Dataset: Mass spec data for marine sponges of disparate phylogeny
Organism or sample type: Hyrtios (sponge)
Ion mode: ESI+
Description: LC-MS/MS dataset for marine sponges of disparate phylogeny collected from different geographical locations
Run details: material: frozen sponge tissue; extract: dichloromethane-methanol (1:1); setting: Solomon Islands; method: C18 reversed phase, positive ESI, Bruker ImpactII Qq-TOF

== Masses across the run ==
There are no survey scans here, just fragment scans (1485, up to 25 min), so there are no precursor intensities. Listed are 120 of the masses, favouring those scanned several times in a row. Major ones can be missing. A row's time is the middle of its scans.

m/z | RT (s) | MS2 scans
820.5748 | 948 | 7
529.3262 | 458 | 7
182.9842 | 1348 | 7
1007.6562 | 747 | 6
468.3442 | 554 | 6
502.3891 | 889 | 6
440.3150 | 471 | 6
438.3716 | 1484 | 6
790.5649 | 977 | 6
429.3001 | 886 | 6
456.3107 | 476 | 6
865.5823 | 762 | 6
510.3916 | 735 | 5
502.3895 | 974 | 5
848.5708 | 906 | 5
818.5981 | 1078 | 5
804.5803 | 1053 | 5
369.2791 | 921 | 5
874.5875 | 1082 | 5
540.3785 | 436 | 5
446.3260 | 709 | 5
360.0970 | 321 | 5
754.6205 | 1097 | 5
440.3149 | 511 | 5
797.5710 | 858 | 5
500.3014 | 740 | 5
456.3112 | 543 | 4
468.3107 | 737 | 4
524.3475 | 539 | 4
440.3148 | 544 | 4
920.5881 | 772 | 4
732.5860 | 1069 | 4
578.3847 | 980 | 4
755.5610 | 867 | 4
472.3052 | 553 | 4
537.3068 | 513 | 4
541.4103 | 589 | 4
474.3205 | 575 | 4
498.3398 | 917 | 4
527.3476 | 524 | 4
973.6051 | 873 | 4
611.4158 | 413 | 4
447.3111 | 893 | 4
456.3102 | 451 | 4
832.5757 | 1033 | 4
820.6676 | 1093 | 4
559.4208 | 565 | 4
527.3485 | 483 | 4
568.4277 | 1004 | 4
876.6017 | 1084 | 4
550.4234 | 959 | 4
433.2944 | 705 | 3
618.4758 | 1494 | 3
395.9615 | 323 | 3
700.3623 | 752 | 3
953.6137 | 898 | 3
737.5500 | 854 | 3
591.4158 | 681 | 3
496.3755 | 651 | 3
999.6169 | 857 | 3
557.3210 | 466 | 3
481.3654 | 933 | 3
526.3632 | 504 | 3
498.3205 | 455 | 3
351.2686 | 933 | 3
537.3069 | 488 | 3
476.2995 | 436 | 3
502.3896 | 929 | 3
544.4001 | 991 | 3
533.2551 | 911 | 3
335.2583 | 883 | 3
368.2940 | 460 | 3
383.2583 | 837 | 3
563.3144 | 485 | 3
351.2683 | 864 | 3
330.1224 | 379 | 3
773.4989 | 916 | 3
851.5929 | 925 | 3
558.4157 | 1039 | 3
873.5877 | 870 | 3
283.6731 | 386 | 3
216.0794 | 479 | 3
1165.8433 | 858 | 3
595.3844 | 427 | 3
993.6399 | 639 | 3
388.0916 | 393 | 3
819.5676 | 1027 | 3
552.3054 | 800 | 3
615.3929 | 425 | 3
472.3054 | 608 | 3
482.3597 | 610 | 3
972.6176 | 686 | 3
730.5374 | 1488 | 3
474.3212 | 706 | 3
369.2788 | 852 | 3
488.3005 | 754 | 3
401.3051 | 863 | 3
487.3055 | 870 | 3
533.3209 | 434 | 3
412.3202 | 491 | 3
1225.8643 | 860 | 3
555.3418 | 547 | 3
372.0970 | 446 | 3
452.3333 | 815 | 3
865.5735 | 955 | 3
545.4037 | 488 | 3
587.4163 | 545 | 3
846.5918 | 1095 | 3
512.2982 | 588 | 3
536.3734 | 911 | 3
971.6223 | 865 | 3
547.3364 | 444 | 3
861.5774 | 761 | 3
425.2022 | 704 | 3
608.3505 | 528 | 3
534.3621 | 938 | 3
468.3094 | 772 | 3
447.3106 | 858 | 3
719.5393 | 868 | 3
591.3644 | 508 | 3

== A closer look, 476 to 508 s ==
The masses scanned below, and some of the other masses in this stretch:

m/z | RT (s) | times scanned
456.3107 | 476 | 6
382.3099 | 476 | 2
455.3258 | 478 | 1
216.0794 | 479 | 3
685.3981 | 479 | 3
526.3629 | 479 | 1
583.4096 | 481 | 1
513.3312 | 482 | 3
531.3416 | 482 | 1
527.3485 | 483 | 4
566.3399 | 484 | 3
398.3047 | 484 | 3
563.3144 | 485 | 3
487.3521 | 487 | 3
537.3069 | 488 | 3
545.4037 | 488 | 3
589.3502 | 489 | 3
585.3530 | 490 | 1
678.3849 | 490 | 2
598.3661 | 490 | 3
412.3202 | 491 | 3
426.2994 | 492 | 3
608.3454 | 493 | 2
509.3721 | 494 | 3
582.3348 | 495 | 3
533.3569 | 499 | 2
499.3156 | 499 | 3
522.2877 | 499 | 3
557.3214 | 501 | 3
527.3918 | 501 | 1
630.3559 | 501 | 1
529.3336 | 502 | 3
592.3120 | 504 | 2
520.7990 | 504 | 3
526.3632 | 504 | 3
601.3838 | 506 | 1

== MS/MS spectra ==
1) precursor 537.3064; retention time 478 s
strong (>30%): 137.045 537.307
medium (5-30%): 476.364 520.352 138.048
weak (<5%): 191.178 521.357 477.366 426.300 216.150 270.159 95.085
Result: Tentative formulas, best first: C24H50NaO9S+, score 0.25.

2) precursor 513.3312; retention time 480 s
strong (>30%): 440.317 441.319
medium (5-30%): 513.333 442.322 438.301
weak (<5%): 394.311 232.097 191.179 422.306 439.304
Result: Tentative formulas, best first: C30H45N2O5+, score 0.23.

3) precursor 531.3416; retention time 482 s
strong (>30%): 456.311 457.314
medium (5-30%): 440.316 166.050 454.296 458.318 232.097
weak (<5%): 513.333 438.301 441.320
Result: Tentative composition C30H47N2O6+. Confidence 0.58.

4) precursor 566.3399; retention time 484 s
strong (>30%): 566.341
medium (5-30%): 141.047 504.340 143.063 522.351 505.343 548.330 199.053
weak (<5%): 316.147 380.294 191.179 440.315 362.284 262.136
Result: The ion is best explained as C34H49NO4P+.

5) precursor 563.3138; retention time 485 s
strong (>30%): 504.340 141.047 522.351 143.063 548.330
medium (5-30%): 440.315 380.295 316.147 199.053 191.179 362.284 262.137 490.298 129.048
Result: Unknown.

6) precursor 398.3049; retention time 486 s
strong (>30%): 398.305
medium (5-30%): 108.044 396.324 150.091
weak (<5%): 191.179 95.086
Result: Composition C26H40NO2+; not identified further. Confidence 0.96.
Candidates for C26H39NO2 [M+H]+, with the chance of each:
- CC(C)=CCCC(C)=CCCC(C)=CCC(O)C(C)=CCC12C=CC(C1)C(=O)N2 (in silico) (0.12)
- something else (0.88)

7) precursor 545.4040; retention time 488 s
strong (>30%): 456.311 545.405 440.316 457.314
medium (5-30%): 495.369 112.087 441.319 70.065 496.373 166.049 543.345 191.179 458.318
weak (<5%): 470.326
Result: Tentative formulas, best first: C31H53N4O4+, score 0.18. Low-mass fragments fit 70.065 C4H8N+.

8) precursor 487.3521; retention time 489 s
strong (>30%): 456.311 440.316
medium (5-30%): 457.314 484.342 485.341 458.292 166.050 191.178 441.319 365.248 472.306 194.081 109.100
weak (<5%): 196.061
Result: Tentative composition C29H47N2O4+. Confidence 0.81.

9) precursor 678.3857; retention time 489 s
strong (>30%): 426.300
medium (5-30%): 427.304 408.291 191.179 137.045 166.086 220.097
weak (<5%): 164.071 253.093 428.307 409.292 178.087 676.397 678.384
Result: Tentative formulas, best first: C36H56NO11+, score 0.26.

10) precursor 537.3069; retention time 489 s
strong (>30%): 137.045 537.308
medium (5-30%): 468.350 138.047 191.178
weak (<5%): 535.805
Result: Tentative formulas, best first: C29H45O9+, score 0.15.

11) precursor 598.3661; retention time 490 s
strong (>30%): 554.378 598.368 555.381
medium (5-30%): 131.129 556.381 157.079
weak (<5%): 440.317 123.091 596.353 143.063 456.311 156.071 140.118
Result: Mass differences fit CO2 to 554.378. Low-mass fragments fit 131.129 C5H15N4+.

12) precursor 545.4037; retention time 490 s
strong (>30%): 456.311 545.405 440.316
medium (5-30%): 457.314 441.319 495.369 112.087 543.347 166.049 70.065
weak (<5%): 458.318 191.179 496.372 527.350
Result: Tentative formulas, best first: C31H53N4O4+, score 0.15. Low-mass fragments fit 70.065 C4H8N+.

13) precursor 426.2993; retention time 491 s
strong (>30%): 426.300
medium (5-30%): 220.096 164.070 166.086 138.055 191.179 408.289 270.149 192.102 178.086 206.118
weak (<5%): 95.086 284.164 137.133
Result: Composition C27H40NO3+; not identified further. Confidence 0.99.

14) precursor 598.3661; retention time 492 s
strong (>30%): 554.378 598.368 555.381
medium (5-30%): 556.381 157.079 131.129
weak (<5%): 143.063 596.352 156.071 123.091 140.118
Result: Mass differences fit CO2 to 554.378. Low-mass fragments fit 131.129 C5H15N4+.

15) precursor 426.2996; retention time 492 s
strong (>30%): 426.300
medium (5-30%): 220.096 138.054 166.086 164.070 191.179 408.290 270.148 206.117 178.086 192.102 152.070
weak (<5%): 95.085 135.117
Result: Composition C27H40NO3+; not identified further. Confidence 0.99.

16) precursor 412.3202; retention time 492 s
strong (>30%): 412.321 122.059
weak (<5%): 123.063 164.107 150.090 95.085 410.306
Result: Composition C27H42NO2+; not identified further. Confidence 0.96.

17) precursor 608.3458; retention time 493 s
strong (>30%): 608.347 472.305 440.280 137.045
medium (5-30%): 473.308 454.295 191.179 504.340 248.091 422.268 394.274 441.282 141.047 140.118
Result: No annotation.

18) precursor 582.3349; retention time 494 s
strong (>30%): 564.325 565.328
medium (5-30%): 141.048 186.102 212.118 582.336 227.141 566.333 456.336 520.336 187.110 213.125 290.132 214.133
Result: Tentative formulas, best first: C33H48N3O4S+, score 0.19. Mass differences fit H2O to 564.325.

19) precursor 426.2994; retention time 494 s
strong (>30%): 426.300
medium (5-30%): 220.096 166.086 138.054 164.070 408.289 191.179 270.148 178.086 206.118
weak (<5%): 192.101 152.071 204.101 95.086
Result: Composition C27H40NO3+; not identified further. Confidence 0.99.

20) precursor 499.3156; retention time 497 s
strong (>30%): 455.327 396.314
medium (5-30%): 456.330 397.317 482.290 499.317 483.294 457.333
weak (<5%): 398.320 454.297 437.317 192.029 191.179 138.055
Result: Tentative formulas, best first: C29H43N2O5+, score 0.68; C26H47N2O5S+, score 0.14. Top candidate: [M+NH4]+ of C29H39NO5. Mass differences fit NH3 to 482.290, CO2 to 455.327.

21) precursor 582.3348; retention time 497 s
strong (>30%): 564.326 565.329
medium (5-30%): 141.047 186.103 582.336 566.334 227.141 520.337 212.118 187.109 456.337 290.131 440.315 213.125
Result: Tentative formulas, best first: C33H48N3O4S+, score 0.13. Mass differences fit H2O to 564.326.

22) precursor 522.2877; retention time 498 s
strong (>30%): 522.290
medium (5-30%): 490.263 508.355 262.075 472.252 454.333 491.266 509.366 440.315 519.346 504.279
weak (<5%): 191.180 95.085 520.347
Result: Mass differences fit H2O to 504.279, CH4O to 490.263. Low-mass fragments fit 95.085 C7H11+.

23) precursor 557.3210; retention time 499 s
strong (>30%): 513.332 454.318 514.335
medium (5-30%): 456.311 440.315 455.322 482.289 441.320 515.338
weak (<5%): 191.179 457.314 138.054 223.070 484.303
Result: Mass differences fit CO2 to 513.332, C2H5NO2 to 482.289.

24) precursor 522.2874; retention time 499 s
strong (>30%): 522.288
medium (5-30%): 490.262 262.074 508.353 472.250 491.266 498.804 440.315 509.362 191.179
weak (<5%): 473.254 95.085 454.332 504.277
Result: Mass differences fit H2O to 504.277, CH4O to 490.262. Low-mass fragments fit 95.085 C7H11+.

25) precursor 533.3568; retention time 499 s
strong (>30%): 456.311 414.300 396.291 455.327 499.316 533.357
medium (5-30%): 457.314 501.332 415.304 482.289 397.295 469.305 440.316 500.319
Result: Tentative composition C30H49N2O6+. Confidence 0.63.

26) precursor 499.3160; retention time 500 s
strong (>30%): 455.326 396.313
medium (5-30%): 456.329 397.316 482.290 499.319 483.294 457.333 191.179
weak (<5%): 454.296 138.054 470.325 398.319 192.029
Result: Tentative formulas, best first: C29H43N2O5+, score 0.67; C26H47N2O5S+, score 0.12. Top candidate: [M+NH4]+ of C29H39NO5. Mass differences fit NH3 to 482.290, CO2 to 455.326.

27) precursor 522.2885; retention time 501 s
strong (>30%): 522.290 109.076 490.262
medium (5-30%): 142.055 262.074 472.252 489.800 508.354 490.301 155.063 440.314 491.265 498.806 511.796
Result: Mass differences fit CH4O to 490.262. Low-mass fragments fit 109.076 C6H9N2+.

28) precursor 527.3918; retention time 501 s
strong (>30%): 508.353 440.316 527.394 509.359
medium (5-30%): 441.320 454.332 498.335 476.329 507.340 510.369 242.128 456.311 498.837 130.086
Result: Tentative formulas, best first: C31H51N4O3+, score 0.10.

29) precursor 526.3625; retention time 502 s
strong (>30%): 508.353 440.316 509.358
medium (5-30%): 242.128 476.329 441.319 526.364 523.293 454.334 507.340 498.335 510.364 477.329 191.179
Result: Tentative formulas, best first: C31H48N3O4+, score 0.67. Top candidate: [M+H]+ of C31H47N3O4. Mass differences fit H2O to 508.353.

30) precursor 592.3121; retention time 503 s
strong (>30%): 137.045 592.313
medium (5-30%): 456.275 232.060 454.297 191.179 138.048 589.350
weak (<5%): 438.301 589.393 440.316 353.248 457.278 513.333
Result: Tentative formulas, best first: C31H46NO10+, score 0.23.

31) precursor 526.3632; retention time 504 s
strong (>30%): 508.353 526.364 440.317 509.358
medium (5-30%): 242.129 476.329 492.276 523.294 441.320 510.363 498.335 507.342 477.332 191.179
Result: Tentative formulas, best first: C31H48N3O4+, score 0.55. Top candidate: [M+H]+ of C31H47N3O4. Mass differences fit H2O to 508.353.

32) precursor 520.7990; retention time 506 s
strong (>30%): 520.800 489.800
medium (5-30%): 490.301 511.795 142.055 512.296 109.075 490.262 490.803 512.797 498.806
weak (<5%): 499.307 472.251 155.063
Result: Low-mass fragments fit 109.075 C6H9N2+.

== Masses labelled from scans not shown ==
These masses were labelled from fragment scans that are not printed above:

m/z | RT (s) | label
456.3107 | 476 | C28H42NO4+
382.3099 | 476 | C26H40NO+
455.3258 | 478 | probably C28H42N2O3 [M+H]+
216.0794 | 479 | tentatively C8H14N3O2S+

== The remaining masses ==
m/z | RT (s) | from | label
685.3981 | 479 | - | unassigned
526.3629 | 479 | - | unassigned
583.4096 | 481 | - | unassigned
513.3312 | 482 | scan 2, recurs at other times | unassigned (perhaps background, or a peak's tail)
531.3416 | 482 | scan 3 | tentatively C30H47N2O6+
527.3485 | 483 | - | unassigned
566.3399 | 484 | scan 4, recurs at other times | C34H49NO4P+ (perhaps background, or a peak's tail)
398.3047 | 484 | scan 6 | C26H40NO2+
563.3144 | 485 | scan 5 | unassigned
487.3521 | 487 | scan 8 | tentatively C29H47N2O4+
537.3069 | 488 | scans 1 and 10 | unassigned
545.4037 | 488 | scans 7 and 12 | unassigned
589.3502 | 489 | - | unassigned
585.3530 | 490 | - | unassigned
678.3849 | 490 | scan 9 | unassigned
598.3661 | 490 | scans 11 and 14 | unassigned
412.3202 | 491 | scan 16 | C27H42NO2+
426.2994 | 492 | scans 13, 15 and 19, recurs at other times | C27H40NO3+ (perhaps background, or a peak's tail)
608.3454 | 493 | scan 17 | unassigned
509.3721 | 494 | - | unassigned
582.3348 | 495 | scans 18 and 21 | unassigned
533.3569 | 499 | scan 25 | tentatively C30H49N2O6+
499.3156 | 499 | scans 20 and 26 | unassigned
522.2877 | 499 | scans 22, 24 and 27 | unassigned
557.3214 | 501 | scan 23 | unassigned
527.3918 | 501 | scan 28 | unassigned
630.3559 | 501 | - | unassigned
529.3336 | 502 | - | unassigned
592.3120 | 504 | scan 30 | unassigned
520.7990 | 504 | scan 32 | unassigned
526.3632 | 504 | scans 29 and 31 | unassigned
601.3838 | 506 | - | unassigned